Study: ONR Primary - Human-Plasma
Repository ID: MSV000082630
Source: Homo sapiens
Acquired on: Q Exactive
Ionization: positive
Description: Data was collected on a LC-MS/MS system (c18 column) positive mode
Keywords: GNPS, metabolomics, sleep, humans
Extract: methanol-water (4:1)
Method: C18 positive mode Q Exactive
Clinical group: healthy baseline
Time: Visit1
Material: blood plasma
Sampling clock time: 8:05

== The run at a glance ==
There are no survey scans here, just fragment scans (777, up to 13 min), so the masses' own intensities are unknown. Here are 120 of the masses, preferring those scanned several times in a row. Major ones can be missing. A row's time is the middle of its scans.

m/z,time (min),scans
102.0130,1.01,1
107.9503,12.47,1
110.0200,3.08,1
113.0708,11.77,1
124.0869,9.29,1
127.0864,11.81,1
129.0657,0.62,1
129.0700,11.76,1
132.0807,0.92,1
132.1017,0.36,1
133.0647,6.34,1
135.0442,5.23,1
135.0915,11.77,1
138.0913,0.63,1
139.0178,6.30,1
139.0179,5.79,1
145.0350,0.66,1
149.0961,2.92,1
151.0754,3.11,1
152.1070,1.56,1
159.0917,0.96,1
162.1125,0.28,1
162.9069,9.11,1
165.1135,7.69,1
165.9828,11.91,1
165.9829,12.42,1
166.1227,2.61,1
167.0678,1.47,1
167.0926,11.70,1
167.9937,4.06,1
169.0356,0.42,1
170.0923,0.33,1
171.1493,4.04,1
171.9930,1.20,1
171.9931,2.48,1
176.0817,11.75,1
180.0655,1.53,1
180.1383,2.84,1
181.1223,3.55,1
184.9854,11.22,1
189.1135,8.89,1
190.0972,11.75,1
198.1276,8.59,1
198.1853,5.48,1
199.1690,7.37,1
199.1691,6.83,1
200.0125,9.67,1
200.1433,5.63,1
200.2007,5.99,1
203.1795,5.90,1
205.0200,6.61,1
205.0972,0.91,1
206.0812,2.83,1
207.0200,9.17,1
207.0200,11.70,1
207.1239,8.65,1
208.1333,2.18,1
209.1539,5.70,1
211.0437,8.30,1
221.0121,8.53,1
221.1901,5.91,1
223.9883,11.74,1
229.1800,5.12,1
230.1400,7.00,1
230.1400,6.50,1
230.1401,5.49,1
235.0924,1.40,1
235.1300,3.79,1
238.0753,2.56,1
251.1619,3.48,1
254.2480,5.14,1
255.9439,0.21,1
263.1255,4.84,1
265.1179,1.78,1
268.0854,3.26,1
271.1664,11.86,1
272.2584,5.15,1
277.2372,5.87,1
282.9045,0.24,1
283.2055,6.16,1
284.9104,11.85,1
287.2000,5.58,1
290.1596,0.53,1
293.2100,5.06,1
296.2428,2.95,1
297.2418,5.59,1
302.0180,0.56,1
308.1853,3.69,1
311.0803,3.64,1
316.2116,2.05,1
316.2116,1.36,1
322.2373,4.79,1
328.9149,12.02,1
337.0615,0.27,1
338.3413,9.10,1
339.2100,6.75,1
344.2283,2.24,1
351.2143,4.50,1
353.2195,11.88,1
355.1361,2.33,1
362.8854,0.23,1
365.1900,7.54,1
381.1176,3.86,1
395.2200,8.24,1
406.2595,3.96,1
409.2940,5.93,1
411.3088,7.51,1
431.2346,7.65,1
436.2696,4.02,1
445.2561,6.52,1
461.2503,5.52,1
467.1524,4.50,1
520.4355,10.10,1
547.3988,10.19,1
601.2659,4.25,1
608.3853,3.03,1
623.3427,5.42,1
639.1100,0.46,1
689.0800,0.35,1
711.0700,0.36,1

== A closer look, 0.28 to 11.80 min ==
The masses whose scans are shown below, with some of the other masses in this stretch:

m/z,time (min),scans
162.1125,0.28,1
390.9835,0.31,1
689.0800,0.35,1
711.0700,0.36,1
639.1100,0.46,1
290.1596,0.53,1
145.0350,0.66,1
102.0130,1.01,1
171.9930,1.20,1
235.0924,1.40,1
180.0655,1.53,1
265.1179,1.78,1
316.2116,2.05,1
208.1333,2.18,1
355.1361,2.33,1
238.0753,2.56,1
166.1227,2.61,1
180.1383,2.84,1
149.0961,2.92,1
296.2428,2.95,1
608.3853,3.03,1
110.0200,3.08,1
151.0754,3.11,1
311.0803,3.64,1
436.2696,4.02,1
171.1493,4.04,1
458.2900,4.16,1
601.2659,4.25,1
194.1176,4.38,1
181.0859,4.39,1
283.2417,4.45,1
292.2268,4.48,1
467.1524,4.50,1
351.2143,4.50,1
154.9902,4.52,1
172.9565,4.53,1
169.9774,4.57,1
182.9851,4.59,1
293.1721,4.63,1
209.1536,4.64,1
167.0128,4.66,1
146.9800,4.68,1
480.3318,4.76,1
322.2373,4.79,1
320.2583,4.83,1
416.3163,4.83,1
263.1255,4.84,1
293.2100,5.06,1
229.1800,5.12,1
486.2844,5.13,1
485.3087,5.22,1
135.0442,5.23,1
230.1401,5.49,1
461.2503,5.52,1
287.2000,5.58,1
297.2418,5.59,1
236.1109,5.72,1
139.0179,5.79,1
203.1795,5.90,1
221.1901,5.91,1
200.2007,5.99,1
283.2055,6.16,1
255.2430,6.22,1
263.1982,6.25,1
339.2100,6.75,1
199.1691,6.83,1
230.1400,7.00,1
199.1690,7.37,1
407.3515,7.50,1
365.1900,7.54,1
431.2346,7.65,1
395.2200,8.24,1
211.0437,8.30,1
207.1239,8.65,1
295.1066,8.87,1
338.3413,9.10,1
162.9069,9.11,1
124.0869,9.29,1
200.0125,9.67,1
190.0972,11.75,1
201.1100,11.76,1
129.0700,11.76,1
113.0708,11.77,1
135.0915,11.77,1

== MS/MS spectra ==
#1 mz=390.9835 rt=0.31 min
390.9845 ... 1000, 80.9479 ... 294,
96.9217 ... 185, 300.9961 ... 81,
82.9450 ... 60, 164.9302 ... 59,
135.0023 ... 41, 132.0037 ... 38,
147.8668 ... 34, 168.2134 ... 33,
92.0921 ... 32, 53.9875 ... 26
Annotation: Likely inorganic or metal-containing ion. (p = 0.80)

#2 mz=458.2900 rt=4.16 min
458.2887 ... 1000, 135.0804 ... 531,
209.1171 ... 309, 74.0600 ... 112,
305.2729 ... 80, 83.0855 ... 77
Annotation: Best ion formula, uncertain: C27H40NO5+. (p = 0.88).
Fragment ions:
  74.0600 C3H8NO+
  83.0855 C6H11+
  135.0804 C9H11O+
  209.1171 C12H17O3+
  458.2887 precursor

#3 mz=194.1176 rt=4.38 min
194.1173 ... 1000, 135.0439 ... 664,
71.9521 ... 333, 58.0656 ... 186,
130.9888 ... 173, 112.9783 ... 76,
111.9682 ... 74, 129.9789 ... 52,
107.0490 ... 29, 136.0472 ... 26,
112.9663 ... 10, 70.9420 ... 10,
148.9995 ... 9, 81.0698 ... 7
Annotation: Likely formula C11H16NO2 ([M]+, ion C11H16NO2+). (p = 0.81).
Candidates for C11H16NO2 [M]+, with the chance of each:
  (4-carboxyphenyl)methyl-trimethylazanium, C[N+](C)(C)Cc1ccc(C(=O)O)cc1: 0.48
  (3-carboxyphenyl)methyl-trimethylazanium, C[N+](C)(C)Cc1cccc(C(=O)O)c1: 0.03
  none of these: 0.49
Fragment ions:
  58.0656 C3H8N+
  107.0490 C7H7O+
  135.0439 C8H7O2+
  194.1173 precursor

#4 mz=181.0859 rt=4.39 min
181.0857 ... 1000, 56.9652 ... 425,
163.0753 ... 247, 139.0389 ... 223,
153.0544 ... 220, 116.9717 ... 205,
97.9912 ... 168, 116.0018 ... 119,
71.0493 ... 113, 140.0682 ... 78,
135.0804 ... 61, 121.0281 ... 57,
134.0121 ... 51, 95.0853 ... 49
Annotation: Likely formula C10H12O3 ([M+H]+, ion C10H13O3+).

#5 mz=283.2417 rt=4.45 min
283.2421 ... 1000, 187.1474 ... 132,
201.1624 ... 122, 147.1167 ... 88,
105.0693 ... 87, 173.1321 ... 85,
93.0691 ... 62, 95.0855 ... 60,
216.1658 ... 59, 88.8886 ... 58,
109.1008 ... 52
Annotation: Best ion formula, uncertain: C21H31+. (p = 0.76).
Fragment ions:
  93.0691 C7H9+
  95.0855 C7H11+
  105.0693 C8H9+
  109.1008 C8H13+
  147.1167 C11H15+
  173.1321 C13H17+
  187.1474 C14H19+
  283.2421 precursor

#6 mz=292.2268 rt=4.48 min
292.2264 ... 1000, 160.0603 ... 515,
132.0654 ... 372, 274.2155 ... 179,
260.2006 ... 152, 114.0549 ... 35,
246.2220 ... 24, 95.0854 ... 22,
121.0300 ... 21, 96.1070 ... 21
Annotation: The ion is C18H30NO2+. This scan alone may not settle the call.

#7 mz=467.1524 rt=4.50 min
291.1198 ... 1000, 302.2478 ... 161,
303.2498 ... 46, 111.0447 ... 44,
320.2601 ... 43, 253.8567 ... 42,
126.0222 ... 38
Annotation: Best ion formula, uncertain: C20H28NaO11+. (p = 0.63).
Fragment ions:
  111.0447 C6H7O2+
  291.1198 C14H20NaO5+

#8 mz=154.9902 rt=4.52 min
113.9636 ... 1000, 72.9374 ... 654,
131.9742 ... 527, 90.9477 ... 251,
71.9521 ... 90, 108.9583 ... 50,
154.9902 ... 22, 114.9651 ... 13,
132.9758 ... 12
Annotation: Likely inorganic or metal-containing ion. (p = 0.80)

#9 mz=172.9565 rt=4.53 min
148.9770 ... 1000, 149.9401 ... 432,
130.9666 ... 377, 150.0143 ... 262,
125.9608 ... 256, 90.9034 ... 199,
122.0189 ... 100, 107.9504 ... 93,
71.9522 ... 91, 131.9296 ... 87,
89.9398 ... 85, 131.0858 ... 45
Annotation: Likely inorganic or metal-containing ion. (p = 0.80)

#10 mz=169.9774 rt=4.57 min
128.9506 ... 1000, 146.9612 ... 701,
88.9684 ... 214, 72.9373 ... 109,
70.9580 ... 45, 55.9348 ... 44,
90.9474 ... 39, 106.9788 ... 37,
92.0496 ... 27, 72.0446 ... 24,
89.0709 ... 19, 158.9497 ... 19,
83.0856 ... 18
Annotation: Likely inorganic or metal-containing ion. (p = 0.80)

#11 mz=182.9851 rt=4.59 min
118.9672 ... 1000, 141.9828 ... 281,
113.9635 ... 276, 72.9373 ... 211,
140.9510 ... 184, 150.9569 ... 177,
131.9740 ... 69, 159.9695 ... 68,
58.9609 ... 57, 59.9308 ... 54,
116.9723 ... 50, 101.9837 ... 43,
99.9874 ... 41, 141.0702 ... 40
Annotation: Likely inorganic or metal-containing ion. (p = 0.80)

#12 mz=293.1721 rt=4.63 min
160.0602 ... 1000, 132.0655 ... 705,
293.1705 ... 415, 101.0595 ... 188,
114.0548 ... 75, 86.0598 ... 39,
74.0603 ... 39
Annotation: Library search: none. No formula scored well. By mass alone: 160.0602 C6H10NO4+, 132.0655 C5H10NO3+, 114.0548 C5H8NO2+, 101.0595 C5H9O2+.

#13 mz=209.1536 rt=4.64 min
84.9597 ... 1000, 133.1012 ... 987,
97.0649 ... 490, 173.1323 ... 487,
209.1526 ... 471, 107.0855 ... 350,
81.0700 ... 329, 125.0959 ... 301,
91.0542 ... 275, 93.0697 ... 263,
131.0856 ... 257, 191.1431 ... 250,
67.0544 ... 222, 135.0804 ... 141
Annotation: The ion is C13H21O2+. (p = 0.99).
Fragment ions:
  67.0544 C5H7+
  81.0700 C6H9+
  91.0542 C7H7+
  93.0697 C7H9+
  97.0649 C6H9O+
  107.0855 C8H11+
  125.0959 C8H13O+
  131.0856 C10H11+
  133.1012 C10H13+
  135.0804 C9H11O+
  173.1323 C13H17+
  191.1431 C13H19O+
  209.1526 precursor

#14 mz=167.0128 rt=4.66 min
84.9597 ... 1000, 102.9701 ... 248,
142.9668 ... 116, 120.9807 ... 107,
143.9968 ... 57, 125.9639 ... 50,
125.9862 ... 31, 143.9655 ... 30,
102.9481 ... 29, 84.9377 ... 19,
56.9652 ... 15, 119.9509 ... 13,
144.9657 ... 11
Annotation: Likely inorganic or metal-containing ion. (p = 0.80)

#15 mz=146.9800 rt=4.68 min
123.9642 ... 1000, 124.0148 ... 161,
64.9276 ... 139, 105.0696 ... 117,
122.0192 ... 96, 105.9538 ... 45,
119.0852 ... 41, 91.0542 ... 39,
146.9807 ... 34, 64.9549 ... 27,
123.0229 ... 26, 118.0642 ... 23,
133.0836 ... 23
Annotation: Likely inorganic or metal-containing ion. This scan alone may not settle the call. (p = 0.71)

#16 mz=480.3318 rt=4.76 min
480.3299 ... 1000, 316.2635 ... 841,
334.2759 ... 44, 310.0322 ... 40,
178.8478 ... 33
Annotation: Best ion formula, uncertain: C27H46NO6+. (p = 0.90).
Fragment ions:
  316.2635 C21H34NO+
  480.3299 precursor

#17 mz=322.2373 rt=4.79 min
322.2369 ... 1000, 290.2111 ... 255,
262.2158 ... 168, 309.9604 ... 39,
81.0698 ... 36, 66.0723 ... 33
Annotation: Likely formula C19H31NO3 ([M+H]+, ion C19H32NO3+). (p = 0.72).
Candidates for C19H31NO3 [M+H]+, with the chance of each:
  COC(=O)C(C)(C)CC(CCCCO)CCCc1cccnc1: 0.08
  COC1CCC(CN2C(=O)CC(CC3CCCCC3)C2=O)CC1: 0.06
  COC(=O)CC1(CN2CC3(CCCCC3)CC2=O)CCCCC1 (in silico): 0.06
  none of these: 0.80
Fragment ions:
  81.0698 C6H9+
  262.2158 C17H28NO+
  290.2111 C18H28NO2+
  322.2369 precursor

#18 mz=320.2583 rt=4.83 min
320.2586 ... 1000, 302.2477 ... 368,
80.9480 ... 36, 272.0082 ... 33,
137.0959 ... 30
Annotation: Likely formula C20H33NO2 ([M+H]+, ion C20H34NO2+). (p = 0.74).
Candidates for C20H33NO2 [M+H]+, with the chance of each:
  CC(O)C1CCC2C3CCC4NC(=O)CCC4(C)C3CCC12C: 0.08
  CC12CCCC1C1CCC3CC(=O)NC(CO)CC3(C)C1CC2: 0.04
  CC1CC2C3CCC4N(C)C(=O)CC(O)C4(C)C3CCC2(C)C1: 0.03
  none of these: 0.85
Fragment ions:
  137.0959 C9H13O+
  302.2477 C20H32NO+
  320.2586 precursor

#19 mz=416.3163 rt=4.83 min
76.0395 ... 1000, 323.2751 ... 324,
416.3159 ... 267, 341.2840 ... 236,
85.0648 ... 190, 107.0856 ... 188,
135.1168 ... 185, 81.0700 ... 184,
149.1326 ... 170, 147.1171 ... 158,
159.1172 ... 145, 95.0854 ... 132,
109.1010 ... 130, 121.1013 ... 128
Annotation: [M+H-H2O]+ of C26H43NO4, probably Glycolithocholic acid, CC(CCC(=O)NCC(=O)O)C1CCC2C3CCC4CC(O)CCC4(C)C3CCC12C. (p = 0.81).
Candidates for C26H43NO4 [M+H-H2O]+, with the chance of each:
  Glycolithocholic acid, CC(CCC(=O)NCC(=O)O)C1CCC2C3CCC4CC(O)CCC4(C)C3CCC12C: 0.81
  none of these: 0.19
Fragment ions:
  76.0395 C2H6NO2+
  81.0700 C6H9+
  85.0648 C5H9O+
  95.0854 C7H11+
  107.0856 C8H11+
  109.1010 C8H13+
  121.1013 C9H13+
  135.1168 C10H15+
  147.1171 C11H15+
  149.1326 C11H17+
  159.1172 C12H15+
  341.2840 C24H37O+
  416.3159 precursor

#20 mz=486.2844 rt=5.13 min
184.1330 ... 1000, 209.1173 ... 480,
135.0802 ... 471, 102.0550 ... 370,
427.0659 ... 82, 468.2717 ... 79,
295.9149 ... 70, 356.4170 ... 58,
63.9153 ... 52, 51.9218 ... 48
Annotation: Best ion formula, uncertain: C28H40NO6+. (p = 0.62).
Candidates for C28H39NO6 [M+H]+, with the chance of each:
  CC(C)(c1ccc(OCC(O)CO)cc1)c1ccc(OCC(O)CN(C=O)C2CCCCC2)cc1 (in silico): 0.10
  none of these: 0.90
Fragment ions:
  102.0550 C4H8NO2+
  135.0802 C9H11O+
  184.1330 C10H18NO2+
  209.1173 C12H17O3+

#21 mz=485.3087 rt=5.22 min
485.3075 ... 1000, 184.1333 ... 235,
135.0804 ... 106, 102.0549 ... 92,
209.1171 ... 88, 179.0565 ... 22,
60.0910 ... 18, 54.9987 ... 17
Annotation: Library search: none. No formula scored well. By mass alone: 135.0804 C9H11O+, 102.0549 C4H8NO2+.

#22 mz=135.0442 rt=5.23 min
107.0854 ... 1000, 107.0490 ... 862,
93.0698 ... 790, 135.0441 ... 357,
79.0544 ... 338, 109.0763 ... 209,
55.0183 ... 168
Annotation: The ion is C8H7O2+.

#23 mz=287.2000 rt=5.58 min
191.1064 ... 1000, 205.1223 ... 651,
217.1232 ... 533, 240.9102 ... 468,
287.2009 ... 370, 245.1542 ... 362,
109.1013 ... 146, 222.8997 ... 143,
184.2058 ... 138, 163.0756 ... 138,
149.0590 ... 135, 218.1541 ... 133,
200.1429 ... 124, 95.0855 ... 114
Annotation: Best ion formula, uncertain: C19H27O2+. (p = 0.76).
Candidates, with the chance of each:
  C=C(C)C1CCC2(C)CC1c1c(O)cc(CCC)cc1O2 as [M+H]+: 0.22
  C=C(C)C1CCC2CC1c1c(O)cc(CCCC)cc1O2 as [M+H]+: 0.10
  Cannabiglendol, CCCc1cc(O)c2c(c1)OC1(C)CCC(C(C)(C)O)C2C1 as [M+H-H2O]+: 0.10
  C=C(C)C1CC2(C)CCC1c1c(O)cc(CCC)cc1O2 as [M+H]+: 0.09
  C=C(C)C1CCC(C)C2Oc3cc(CCC)cc(O)c3C12 as [M+H]+: 0.04
  none of these: 0.45
Fragment ions:
  95.0855 C7H11+
  109.1013 C8H13+
  149.0590 C9H9O2+
  163.0756 C10H11O2+
  191.1064 C12H15O2+
  205.1223 C13H17O2+
  245.1542 C16H21O2+
  287.2009 precursor

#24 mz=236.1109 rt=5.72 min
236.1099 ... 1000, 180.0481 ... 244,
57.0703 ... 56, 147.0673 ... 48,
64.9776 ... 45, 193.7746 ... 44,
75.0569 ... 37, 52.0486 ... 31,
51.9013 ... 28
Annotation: Likely formula C13H17NOS ([M+H]+, ion C13H18NOS+). This scan alone may not settle the call. (p = 0.83).
Fragment ions:
  57.0703 C4H9+
  147.0673 C9H9NO+•
  180.0481 C9H10NOS+
  236.1099 precursor

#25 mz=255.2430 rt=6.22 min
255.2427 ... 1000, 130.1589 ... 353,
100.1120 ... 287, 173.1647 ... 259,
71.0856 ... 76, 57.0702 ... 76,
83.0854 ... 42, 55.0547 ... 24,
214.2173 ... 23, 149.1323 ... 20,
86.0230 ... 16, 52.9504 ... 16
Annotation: [M+H]+ of C15H30N2O, probably 1-cyclohexyl-3-octylurea, CCCCCCCCNC(=O)NC1CCCCC1. (p = 0.78).
Candidates for C15H30N2O [M+H]+, with the chance of each:
  1-cyclohexyl-3-octylurea, CCCCCCCCNC(=O)NC1CCCCC1: 0.78
  none of these: 0.22
Fragment ions:
  55.0547 C4H7+
  57.0702 C4H9+ (piece *CCCC)
  71.0856 C5H11+ (piece *CCCCC)
  83.0854 C6H11+
  100.1120 C6H14N+ (piece *NC1CCCCC1)
  130.1589 C8H20N+ (piece *NCCCCCCCC)
  173.1647 C9H21N2O+
  214.2173 C13H28NO+
  255.2427 precursor

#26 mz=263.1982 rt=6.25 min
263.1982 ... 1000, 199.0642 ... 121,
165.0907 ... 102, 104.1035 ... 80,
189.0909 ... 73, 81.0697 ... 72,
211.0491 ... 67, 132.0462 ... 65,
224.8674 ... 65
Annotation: The ion is C15H28NaO2+. This ion alone may not settle the call.

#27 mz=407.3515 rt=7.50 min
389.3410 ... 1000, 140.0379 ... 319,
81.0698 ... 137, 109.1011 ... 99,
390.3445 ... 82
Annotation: Likely formula C26H46O3 ([M+H]+, ion C26H47O3+). (p = 0.74).
Fragment ions:
  81.0698 C6H9+
  109.1011 C8H13+
  389.3410 C26H45O2+

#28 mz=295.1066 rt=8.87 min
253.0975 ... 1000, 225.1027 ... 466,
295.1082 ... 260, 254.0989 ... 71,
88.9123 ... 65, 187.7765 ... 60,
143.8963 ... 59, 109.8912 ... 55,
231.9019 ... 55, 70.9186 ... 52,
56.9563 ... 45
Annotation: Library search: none. Ranked ion formulas (unconfirmed): C17H15N2O3+, score 0.13.

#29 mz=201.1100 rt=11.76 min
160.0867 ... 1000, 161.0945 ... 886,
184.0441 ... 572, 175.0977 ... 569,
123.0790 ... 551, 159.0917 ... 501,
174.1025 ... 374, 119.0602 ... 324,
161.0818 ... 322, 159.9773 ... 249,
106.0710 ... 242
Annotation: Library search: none. No formula scored well. By mass alone: 119.0602 C7H7N2+.

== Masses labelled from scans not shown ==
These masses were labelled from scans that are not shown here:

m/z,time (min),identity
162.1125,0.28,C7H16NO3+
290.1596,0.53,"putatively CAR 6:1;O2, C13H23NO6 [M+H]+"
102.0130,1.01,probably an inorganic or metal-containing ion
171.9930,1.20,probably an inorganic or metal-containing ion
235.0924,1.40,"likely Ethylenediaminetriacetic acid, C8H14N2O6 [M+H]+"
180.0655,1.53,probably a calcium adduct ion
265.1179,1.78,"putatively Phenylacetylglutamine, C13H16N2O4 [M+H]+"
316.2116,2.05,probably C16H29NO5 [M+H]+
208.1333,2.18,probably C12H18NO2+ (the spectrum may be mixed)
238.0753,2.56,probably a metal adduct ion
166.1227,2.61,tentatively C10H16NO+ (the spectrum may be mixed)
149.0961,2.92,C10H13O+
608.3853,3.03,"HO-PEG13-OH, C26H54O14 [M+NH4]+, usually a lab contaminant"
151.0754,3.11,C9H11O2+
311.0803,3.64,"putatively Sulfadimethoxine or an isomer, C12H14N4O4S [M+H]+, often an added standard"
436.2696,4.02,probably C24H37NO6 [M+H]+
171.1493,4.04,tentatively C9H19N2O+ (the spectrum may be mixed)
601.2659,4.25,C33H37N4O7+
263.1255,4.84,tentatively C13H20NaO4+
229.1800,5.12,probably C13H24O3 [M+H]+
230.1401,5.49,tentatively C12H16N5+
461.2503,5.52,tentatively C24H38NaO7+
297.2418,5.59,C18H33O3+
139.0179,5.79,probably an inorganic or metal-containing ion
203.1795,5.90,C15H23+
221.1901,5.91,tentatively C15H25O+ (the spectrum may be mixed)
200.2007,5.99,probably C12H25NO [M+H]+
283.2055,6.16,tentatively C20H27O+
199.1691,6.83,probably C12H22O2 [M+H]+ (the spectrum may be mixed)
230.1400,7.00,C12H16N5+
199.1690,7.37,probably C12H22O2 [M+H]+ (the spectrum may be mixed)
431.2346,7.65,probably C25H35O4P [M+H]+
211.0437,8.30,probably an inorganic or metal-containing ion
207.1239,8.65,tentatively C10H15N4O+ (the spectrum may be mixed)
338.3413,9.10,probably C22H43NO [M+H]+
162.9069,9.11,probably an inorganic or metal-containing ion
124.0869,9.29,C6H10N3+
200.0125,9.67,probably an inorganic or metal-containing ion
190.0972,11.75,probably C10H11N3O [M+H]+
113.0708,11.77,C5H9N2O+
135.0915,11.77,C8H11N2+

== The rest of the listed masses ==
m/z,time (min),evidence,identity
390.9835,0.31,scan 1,probably an inorganic or metal-containing ion
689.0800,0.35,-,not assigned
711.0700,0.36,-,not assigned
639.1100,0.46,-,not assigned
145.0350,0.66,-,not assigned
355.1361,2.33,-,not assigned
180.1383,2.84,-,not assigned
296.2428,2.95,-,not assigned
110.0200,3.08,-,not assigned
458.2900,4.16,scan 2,tentatively C27H40NO5+
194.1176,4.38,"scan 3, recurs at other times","probably C11H16NO2 [M]+ (perhaps background, or a peak's tail)"
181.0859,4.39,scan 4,probably C10H12O3 [M+H]+
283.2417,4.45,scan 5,tentatively C21H31+
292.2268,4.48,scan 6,probably C18H30NO2+
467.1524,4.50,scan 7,tentatively C20H28NaO11+
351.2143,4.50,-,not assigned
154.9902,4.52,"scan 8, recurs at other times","probably an inorganic or metal-containing ion (perhaps background, or a peak's tail)"
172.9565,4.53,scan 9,probably an inorganic or metal-containing ion
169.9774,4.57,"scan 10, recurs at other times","probably an inorganic or metal-containing ion (perhaps background, or a peak's tail)"
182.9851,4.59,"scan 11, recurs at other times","probably an inorganic or metal-containing ion (perhaps background, or a peak's tail)"
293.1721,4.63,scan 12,not assigned
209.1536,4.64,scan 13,C13H21O2+
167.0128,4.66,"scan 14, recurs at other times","probably an inorganic or metal-containing ion (perhaps background, or a peak's tail)"
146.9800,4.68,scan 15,probably an inorganic or metal-containing ion
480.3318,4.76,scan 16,tentatively C27H46NO6+
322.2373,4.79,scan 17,probably C19H31NO3 [M+H]+
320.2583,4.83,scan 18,probably C20H33NO2 [M+H]+
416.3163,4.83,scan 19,"likely Glycolithocholic acid, C26H43NO4 [M+H-H2O]+"
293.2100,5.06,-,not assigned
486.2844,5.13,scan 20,tentatively C28H40NO6+
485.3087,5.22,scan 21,not assigned
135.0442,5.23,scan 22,probably C8H7O2+
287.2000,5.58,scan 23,tentatively C19H27O2+
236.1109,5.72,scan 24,probably C13H17NOS [M+H]+
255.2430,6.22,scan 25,"likely 1-cyclohexyl-3-octylurea, C15H30N2O [M+H]+"
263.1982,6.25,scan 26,probably C15H28NaO2+
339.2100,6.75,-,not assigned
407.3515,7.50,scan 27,probably C26H46O3 [M+H]+
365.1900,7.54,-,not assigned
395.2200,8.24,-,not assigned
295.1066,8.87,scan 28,not assigned
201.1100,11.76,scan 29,not assigned
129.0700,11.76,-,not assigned